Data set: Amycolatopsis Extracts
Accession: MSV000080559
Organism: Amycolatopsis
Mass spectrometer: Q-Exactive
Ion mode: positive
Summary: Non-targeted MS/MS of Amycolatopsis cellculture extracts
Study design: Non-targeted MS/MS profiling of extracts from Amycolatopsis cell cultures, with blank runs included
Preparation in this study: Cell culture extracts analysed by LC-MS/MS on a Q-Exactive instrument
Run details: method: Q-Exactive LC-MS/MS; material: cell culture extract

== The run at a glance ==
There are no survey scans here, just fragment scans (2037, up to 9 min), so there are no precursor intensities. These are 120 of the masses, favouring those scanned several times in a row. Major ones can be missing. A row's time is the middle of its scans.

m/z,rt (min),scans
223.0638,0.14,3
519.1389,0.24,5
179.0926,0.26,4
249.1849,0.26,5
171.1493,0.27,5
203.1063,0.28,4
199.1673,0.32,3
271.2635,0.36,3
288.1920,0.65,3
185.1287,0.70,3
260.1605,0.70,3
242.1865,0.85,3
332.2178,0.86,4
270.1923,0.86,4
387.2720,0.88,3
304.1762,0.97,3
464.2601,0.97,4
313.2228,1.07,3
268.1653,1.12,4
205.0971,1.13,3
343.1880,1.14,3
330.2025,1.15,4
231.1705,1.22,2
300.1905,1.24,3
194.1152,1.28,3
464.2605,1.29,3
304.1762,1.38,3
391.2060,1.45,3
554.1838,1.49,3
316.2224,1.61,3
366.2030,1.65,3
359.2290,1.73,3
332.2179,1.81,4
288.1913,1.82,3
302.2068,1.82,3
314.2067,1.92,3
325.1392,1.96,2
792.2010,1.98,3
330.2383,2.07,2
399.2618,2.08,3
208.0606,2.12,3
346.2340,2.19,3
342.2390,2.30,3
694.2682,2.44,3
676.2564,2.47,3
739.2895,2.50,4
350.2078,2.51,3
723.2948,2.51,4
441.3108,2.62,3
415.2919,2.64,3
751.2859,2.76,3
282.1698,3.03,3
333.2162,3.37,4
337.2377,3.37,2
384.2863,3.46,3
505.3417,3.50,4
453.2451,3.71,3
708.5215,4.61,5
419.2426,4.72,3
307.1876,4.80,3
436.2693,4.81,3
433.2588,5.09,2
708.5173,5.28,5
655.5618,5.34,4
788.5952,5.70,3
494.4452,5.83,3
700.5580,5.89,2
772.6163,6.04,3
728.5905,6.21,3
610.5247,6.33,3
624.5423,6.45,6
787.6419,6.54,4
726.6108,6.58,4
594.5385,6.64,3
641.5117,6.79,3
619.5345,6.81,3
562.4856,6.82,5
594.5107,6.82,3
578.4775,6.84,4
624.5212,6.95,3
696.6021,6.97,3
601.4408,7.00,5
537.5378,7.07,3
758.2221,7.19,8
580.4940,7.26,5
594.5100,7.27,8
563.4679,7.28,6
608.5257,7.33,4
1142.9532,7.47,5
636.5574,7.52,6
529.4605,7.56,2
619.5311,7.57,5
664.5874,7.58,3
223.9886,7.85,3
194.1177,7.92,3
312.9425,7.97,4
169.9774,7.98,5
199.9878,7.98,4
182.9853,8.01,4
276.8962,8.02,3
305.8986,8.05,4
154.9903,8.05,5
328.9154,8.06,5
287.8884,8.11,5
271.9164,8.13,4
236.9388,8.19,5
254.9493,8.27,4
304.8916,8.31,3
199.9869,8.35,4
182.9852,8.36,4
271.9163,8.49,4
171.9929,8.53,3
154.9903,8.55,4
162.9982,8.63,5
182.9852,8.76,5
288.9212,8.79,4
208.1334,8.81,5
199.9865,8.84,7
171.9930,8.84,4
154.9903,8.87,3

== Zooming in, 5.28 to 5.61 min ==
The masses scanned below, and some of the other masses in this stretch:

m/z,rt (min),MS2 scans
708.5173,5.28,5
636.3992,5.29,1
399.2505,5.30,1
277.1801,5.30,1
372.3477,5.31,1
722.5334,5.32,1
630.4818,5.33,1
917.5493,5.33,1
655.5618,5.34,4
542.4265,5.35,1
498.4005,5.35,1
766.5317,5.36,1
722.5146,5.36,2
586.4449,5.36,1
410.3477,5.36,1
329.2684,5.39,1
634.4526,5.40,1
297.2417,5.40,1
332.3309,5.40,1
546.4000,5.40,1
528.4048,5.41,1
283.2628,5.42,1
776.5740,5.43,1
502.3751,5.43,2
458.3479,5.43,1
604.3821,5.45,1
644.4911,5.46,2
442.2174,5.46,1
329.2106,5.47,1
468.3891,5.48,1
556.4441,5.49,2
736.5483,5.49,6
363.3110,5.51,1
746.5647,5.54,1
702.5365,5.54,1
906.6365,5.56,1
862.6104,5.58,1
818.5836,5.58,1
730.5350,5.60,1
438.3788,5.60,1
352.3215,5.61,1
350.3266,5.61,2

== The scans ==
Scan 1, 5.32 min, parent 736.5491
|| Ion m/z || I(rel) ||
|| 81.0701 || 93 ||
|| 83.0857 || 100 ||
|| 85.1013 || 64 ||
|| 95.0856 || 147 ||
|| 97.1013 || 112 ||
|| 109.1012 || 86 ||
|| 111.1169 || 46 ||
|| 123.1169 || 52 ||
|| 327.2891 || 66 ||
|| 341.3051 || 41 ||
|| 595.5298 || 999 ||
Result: Ion formula probably C39H79NO9P+. Another ion of the same compound would help confirm this. Confidence 0.80.
Fragment ions:
595.5298 C37H71O5+
341.3051 C21H41O3+
327.2891 C20H39O3+
123.1169 C9H15+
111.1169 C8H15+
109.1012 C8H13+
97.1013 C7H13+
95.0856 C7H11+
85.1013 C6H13+
83.0857 C6H11+
81.0701 C6H9+

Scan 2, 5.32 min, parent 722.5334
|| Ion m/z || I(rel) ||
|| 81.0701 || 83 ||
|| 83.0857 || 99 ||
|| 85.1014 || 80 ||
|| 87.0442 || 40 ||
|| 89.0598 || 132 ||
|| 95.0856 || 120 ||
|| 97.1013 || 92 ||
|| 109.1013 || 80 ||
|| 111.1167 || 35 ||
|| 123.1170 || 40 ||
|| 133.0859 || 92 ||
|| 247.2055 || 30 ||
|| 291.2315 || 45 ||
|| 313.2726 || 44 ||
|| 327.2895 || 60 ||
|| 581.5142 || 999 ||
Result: Ion formula probably C38H77NO9P+. Confidence 0.65.
Fragment ions:
581.5142 C36H69O5+
327.2895 C20H39O3+
313.2726 C19H37O3+
291.2315 C19H31O2+
123.1170 C9H15+
109.1013 C8H13+
97.1013 C7H13+
95.0856 C7H11+
85.1014 C6H13+
83.0857 C6H11+
81.0701 C6H9+

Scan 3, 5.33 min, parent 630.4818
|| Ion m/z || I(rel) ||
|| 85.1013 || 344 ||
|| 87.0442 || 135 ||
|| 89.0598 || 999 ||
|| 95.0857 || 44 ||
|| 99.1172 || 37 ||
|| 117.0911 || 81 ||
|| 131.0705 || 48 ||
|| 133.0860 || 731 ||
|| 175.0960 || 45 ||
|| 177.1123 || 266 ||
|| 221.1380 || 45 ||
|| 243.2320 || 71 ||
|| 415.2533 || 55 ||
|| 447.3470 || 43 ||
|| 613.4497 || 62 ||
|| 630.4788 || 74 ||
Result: [M+NH4]+ of C31H64O11; a weak lead is CCCCCCCCCCCOCCOCCOCCOCCOCCOCCOCCOCCOCCOCCO or something close to it. Confidence 0.57. Class: Organooxygen compounds.
Fragment ions:
630.4788 precursor
613.4497 C31H65O11+ (loss of NH3)
415.2533 C18H39O10+
243.2320 C15H31O2+
221.1380 C10H21O5+
177.1123 C8H17O4+
175.0960 C8H15O4+
133.0860 C6H13O3+
131.0705 C6H11O3+
117.0911 C6H13O2+
95.0857 C7H11+
89.0598 C4H9O2+
87.0442 C4H7O2+
85.1013 C6H13+

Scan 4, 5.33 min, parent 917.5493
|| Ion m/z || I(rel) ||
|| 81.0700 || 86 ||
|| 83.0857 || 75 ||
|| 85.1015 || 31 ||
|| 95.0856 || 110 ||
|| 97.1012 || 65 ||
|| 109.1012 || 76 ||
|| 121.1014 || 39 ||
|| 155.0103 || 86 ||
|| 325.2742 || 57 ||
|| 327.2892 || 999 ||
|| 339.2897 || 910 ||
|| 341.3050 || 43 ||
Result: Ion formula probably C44H87O15P2+. Confidence 0.72.
Fragment ions:
341.3050 C21H41O3+
339.2897 C21H39O3+
327.2892 C20H39O3+
325.2742 C20H37O3+
155.0103 C3H8O5P+
109.1012 C8H13+
97.1012 C7H13+
95.0856 C7H11+
83.0857 C6H11+
81.0700 C6H9+

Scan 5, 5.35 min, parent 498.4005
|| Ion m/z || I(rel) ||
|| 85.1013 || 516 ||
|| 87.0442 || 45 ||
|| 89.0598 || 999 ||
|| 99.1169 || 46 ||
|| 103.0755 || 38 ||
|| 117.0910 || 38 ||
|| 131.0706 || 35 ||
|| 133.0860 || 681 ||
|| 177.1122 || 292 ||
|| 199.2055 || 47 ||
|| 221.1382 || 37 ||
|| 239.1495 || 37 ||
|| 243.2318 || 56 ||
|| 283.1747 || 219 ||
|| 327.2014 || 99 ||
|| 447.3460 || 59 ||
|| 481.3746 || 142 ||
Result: [M+NH4]+ of C25H52O8; a weak lead is CCCCCCCCCCCOCCOCCOCCOCCOCCOCCOCCO or something close to it. Confidence 0.55. Class: Organooxygen compounds.
Fragment ions:
481.3746 C25H53O8+ (loss of NH3)
327.2014 C14H31O8+
283.1747 C12H27O7+
243.2318 C15H31O2+
199.2055 C13H27O+
177.1122 C8H17O4+
133.0860 C6H13O3+
99.1169 C7H15+
89.0598 C4H9O2+
87.0442 C4H7O2+
85.1013 C6H13+

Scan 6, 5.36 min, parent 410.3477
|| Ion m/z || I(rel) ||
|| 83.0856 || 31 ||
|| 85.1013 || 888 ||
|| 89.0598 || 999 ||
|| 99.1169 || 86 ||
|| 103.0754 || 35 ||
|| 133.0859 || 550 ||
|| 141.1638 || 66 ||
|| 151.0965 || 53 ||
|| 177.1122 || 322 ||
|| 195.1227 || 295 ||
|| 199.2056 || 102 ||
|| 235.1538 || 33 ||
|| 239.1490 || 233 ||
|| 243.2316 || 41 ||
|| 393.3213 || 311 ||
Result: Likely formula C21H44O6 ([M+NH4]+, ion C21H48NO6+). Confidence 0.99. Class: Organooxygen compounds.
Candidates for C21H44O6 [M+NH4]+, with the chance of each:
0.11 2-[2-[2-[2-(2-undecoxyethoxy)ethoxy]ethoxy]ethoxy]ethanol, CCCCCCCCCCCOCCOCCOCCOCCOCCO
0.06 CCCCCCCCCCOCC(C)OCCOCCOCCOCCO (in silico)
0.05 CCCCCCCCCCOCCCOCCOCCOCCOCCO (in silico)
0.78 none of these
Fragment ions:
393.3213 C21H45O6+ (loss of NH3)
239.1490 C10H23O6+
199.2056 C13H27O+
195.1227 C8H19O5+
151.0965 C6H15O4+
141.1638 C10H21+
99.1169 C7H15+
85.1013 C6H13+

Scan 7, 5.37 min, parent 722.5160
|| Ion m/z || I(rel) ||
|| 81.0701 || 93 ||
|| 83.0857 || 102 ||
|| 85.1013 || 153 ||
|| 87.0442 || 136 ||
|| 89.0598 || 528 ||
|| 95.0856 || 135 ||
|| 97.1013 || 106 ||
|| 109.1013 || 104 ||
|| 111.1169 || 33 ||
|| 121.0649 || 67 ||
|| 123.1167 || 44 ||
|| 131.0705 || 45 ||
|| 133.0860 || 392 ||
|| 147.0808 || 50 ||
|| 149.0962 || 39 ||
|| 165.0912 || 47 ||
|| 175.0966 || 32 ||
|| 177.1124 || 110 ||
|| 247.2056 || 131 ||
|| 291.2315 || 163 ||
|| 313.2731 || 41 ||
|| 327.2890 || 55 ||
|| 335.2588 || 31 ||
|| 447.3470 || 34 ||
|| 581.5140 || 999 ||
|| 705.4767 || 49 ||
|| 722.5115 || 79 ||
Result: Small ions: 133.0860 C6H13O3+, 121.0649 C8H9O+, 109.1013 C8H13+, 97.1013 C7H13+, 95.0856 C7H11+, 89.0598 C4H9O2+, 87.0442 C4H7O2+, 85.1013 C6H13+, 83.0857 C6H11+, 81.0701 C6H9+. Tentative formulas, best first: C39H73NNaO9+ 0.12. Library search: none.

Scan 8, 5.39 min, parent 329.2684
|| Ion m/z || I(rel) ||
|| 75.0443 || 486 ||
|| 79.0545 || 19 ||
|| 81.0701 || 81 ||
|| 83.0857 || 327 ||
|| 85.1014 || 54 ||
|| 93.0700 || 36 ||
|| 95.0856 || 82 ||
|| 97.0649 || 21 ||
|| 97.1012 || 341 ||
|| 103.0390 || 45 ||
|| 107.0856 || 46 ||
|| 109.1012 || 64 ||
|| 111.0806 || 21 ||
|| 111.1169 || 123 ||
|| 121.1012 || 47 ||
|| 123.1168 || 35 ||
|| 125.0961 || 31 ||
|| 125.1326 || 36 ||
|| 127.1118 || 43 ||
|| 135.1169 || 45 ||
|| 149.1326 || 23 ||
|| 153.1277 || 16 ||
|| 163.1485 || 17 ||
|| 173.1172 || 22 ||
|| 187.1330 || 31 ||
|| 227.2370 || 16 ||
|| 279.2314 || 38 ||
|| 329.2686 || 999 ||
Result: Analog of 3-hydroxyhexadecanoyl glycine (CCCCCCCCCCCCCC(O)CC(=O)NCC(=O)O); mass difference -0.9952, +CH -N. So [M+H]+ of C19H36O4. The formula is firmer than the structure.
Fragment ions:
329.2686 precursor
163.1485 C12H19+
149.1326 C11H17+
135.1169 C10H15+
125.1326 C9H17+
123.1168 C9H15+
121.1012 C9H13+
111.1169 C8H15+
111.0806 C7H11O+
109.1012 C8H13+
107.0856 C8H11+
97.1012 C7H13+
97.0649 C6H9O+
95.0856 C7H11+
93.0700 C7H9+
85.1014 C6H13+
83.0857 C6H11+
81.0701 C6H9+
79.0545 C6H7+
75.0443 C3H7O2+

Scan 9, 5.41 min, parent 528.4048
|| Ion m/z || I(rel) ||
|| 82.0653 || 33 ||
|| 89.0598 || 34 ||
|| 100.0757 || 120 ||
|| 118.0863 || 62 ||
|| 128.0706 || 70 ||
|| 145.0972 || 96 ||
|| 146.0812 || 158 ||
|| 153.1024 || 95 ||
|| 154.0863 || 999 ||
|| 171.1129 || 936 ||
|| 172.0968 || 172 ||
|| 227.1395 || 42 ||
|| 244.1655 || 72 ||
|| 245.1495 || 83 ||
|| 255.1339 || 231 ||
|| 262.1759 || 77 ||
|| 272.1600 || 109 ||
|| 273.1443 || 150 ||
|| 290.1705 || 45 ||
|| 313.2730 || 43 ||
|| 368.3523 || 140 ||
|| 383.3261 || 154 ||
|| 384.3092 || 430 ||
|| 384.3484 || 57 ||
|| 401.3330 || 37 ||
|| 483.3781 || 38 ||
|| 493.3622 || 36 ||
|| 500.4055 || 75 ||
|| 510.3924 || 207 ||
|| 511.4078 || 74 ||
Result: Small ions: 171.1129 C8H15N2O2+, 154.0863 C8H12NO2+, 153.1024 C8H13N2O+, 146.0812 C6H12NO3+, 145.0972 C6H13N2O2+, 128.0706 C6H10NO2+, 118.0863 C5H12NO2+, 100.0757 C5H10NO+. No confident formula. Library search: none.

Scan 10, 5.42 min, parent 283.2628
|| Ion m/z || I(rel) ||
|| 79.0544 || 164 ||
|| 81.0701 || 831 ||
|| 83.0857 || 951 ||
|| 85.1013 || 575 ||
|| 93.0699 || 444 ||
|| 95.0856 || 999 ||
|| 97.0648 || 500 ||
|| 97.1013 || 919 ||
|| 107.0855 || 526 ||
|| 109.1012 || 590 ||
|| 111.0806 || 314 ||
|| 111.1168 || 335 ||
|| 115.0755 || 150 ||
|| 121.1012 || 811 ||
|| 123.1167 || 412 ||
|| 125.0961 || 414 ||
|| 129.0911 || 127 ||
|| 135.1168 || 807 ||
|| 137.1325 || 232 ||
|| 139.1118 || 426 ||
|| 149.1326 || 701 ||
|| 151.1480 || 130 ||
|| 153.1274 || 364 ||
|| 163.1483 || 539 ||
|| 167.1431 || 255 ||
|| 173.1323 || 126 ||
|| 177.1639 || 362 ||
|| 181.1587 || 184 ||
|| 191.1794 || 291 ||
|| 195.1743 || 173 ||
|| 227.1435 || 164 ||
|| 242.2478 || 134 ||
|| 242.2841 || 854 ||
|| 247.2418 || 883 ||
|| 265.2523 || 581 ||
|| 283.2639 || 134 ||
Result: Composition C18H35O2+; not identified further. May be an in-source fragment. Confidence 1.00.
Fragment ions:
283.2639 precursor
265.2523 C18H33O+ (loss of H2O)
247.2418 C18H31+ (loss of 2 H2O)
195.1743 C13H23O+ (loss of C5H12O)
181.1587 C12H21O+
167.1431 C11H19O+
153.1274 C10H17O+
151.1480 C11H19+
149.1326 C11H17+
139.1118 C9H15O+
137.1325 C10H17+
135.1168 C10H15+
129.0911 C7H13O2+
125.0961 C8H13O+
123.1167 C9H15+
121.1012 C9H13+
115.0755 C6H11O2+
111.1168 C8H15+
111.0806 C7H11O+
109.1012 C8H13+
107.0855 C8H11+
97.1013 C7H13+
97.0648 C6H9O+
95.0856 C7H11+
93.0699 C7H9+
85.1013 C6H13+
83.0857 C6H11+
81.0701 C6H9+
79.0544 C6H7+

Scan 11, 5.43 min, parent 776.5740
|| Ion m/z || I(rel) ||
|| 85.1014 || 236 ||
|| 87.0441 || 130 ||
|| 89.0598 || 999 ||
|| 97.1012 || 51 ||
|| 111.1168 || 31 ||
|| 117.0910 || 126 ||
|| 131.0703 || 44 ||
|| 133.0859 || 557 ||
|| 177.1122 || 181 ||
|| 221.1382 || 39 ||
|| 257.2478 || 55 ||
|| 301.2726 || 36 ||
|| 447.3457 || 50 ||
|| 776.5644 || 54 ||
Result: Likely formula C38H78O14 ([M+NH4]+, ion C38H82NO14+). Confidence 0.91. Class: Organooxygen compounds.
Fragment ions:
776.5644 precursor
257.2478 C16H33O2+
177.1122 C8H17O4+
133.0859 C6H13O3+
131.0703 C6H11O3+
117.0910 C6H13O2+
97.1012 C7H13+
89.0598 C4H9O2+
87.0441 C4H7O2+
85.1014 C6H13+

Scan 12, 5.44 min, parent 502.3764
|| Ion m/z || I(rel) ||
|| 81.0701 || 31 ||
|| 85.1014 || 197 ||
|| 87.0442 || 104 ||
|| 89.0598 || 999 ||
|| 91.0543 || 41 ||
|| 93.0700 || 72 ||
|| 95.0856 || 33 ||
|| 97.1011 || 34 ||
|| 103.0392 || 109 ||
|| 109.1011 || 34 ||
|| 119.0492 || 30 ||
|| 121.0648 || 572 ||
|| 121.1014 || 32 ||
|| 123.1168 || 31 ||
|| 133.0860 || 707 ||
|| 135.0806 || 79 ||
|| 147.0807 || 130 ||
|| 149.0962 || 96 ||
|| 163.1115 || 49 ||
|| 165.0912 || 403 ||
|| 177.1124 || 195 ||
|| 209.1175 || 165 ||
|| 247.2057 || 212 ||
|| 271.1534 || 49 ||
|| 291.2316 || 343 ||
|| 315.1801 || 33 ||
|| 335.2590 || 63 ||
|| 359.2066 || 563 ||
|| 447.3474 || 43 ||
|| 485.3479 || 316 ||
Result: Likely formula C27H48O7 ([M+NH4]+, ion C27H52NO7+). Confidence 1.00. Class: Benzene and substituted derivatives.
Candidates for C27H48O7 [M+NH4]+, with the chance of each:
0.21 CCCCCCC(C)(C)c1ccc(OCCOCCOCCOCCOCCOCCO)cc1
0.14 CCCCCCCCCc1ccc(OCCOCCOCCOCCOCCOCCO)cc1
0.65 none of these
Fragment ions:
485.3479 C27H49O7+ (loss of NH3)
359.2066 C18H31O7+
271.1534 C14H23O5+
247.2057 C17H27O+
209.1175 C12H17O3+
165.0912 C10H13O2+
163.1115 C11H15O+
149.0962 C10H13O+
147.0807 C10H11O+
135.0806 C9H11O+
121.0648 C8H9O+
103.0392 C4H7O3+
93.0700 C7H9+
91.0543 C7H7+
87.0442 C4H7O2+
85.1014 C6H13+

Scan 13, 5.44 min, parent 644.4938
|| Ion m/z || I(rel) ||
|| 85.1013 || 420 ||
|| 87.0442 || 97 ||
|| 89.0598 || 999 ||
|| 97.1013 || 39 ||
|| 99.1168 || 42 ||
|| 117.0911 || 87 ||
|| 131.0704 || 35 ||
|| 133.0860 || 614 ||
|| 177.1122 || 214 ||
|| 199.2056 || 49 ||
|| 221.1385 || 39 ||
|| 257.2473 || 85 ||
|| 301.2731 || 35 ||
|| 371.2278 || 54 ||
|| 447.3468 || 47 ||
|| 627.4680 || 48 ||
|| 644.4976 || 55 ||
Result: [M+NH4]+ of C32H66O11; a weak lead is CCCCCCCCCCCCOCCOCCOCCOCCOCCOCCOCCOCCOCCOCCO or something close to it. Confidence 0.67. Class: Organooxygen compounds.
Fragment ions:
644.4976 precursor
627.4680 C32H67O11+ (loss of NH3)
371.2278 C16H35O9+
257.2473 C16H33O2+
199.2056 C13H27O+
177.1122 C8H17O4+
133.0860 C6H13O3+
117.0911 C6H13O2+
99.1168 C7H15+
89.0598 C4H9O2+
87.0442 C4H7O2+
85.1013 C6H13+

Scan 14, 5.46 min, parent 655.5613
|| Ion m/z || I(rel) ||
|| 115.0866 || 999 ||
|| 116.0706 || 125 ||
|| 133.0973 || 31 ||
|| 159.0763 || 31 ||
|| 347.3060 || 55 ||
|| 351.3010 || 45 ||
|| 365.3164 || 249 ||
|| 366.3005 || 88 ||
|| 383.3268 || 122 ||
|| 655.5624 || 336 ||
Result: Likely formula C38H74N2O6 ([M+H]+, ion C38H75N2O6+). Confidence 0.98. Class: Carboxylic acids and derivatives.
Candidates for C38H74N2O6 [M+H]+, with the chance of each:
0.09 CC(C)CCCCCCCCCCCC(CC(=O)NC(CCCN)C(=O)O)OC(=O)CC(O)CCCCCCCCCCC(C)C (in silico)
0.03 CC(C)CCCCCCCCCCCC(O)CC(=O)NC(CCCNC(=O)CC(O)CCCCCCCCCCC(C)C)C(=O)O (in silico)
0.88 none of these
Fragment ions:
655.5624 precursor
383.3268 C22H43N2O3+
366.3005 C22H40NO3+
365.3164 C22H41N2O2+
351.3010 C21H39N2O2+
347.3060 C22H39N2O+
116.0706 C5H10NO2+
115.0866 C5H11N2O+

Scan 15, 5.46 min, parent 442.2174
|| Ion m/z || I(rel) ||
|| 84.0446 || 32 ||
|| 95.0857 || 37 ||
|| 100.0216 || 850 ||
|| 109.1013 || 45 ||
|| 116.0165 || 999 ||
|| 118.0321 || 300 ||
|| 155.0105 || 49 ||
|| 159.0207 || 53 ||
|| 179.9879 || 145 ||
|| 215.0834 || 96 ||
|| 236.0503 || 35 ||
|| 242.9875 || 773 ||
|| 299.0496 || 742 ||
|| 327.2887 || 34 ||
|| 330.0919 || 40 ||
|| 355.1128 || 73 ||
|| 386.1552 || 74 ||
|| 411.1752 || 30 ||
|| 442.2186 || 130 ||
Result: Tentative formulas, best first: C22H37NO4PS+ 0.10. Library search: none.

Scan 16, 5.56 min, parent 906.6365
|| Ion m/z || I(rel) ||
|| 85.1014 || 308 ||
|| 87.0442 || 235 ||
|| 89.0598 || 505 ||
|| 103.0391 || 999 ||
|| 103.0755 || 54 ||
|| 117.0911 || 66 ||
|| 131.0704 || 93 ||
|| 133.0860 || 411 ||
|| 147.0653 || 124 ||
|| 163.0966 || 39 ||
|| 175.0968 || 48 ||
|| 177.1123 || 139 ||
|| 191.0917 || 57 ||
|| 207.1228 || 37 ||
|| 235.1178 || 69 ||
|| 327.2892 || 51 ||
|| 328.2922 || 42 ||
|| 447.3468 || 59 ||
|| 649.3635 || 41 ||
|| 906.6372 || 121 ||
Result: Small ions: 133.0860 C6H13O3+, 131.0704 C6H11O3+, 117.0911 C6H13O2+, 103.0755 C5H11O2+, 103.0391 C4H7O3+, 89.0598 C4H9O2+, 87.0442 C4H7O2+, 85.1014 C6H13+. No confident formula. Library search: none.

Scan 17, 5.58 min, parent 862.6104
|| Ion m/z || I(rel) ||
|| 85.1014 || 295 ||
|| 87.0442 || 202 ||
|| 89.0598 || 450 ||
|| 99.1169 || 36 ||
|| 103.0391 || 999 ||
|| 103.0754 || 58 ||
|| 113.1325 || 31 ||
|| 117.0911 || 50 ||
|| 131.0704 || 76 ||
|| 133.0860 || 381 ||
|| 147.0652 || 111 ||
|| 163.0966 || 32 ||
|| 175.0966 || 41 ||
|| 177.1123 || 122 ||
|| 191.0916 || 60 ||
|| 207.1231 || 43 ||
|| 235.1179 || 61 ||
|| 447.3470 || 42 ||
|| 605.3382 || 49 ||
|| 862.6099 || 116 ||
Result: Small ions: 133.0860 C6H13O3+, 131.0704 C6H11O3+, 103.0754 C5H11O2+, 103.0391 C4H7O3+, 89.0598 C4H9O2+, 87.0442 C4H7O2+, 85.1014 C6H13+. No confident formula. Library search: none.

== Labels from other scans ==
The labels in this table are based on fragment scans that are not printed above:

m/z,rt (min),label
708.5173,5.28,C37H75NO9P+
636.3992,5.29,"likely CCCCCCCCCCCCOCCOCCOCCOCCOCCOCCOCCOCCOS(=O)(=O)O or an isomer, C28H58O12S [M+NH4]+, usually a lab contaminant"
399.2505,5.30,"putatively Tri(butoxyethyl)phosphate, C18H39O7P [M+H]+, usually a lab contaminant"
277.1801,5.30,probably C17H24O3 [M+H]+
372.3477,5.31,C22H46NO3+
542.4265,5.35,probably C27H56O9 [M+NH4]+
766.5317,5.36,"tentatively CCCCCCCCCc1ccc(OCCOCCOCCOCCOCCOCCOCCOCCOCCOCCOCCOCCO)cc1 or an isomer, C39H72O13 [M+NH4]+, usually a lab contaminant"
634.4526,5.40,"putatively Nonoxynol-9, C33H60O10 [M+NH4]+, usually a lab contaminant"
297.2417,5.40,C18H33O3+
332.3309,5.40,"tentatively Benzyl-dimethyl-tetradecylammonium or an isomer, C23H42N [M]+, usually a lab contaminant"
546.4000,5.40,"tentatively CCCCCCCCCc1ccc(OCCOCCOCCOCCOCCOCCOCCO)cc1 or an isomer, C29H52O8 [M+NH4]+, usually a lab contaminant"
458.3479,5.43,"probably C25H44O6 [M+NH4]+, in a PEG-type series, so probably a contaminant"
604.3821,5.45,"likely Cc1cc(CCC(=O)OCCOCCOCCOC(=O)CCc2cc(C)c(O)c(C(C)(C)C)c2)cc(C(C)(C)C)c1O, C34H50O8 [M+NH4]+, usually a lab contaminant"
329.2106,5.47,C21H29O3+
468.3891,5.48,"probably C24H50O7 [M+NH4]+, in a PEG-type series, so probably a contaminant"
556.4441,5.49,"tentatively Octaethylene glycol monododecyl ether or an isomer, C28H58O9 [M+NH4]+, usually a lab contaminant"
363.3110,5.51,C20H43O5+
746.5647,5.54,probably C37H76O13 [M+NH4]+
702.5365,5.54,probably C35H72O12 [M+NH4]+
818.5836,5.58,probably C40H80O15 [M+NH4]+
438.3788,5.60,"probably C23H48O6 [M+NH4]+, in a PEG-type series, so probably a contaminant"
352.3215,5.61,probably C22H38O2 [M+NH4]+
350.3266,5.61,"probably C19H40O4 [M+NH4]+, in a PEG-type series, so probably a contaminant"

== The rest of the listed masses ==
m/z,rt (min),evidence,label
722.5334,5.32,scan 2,tentatively C38H77NO9P+
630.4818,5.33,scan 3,"tentatively CCCCCCCCCCCOCCOCCOCCOCCOCCOCCOCCOCCOCCOCCO or an isomer, C31H64O11 [M+NH4]+, usually a lab contaminant"
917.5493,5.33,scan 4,tentatively C44H87O15P2+
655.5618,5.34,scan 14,probably C38H74N2O6 [M+H]+
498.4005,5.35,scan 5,"tentatively CCCCCCCCCCCOCCOCCOCCOCCOCCOCCOCCO or an isomer, C25H52O8 [M+NH4]+, usually a lab contaminant"
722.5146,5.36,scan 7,no label
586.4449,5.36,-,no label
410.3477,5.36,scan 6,probably C21H44O6 [M+NH4]+
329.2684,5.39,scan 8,probably C19H36O4 [M+H]+
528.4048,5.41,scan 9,no label
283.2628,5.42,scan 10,C18H35O2+
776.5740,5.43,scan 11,probably C38H78O14 [M+NH4]+
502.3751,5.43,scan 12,"probably C27H48O7 [M+NH4]+, in a PEG-type series, so probably a contaminant"
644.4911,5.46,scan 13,"tentatively CCCCCCCCCCCCOCCOCCOCCOCCOCCOCCOCCOCCOCCOCCO or an isomer, C32H66O11 [M+NH4]+, usually a lab contaminant"
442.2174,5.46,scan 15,no label
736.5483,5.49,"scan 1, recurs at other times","tentatively C39H79NO9P+ (perhaps background, or a peak's tail)"
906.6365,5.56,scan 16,no label
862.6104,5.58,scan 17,no label
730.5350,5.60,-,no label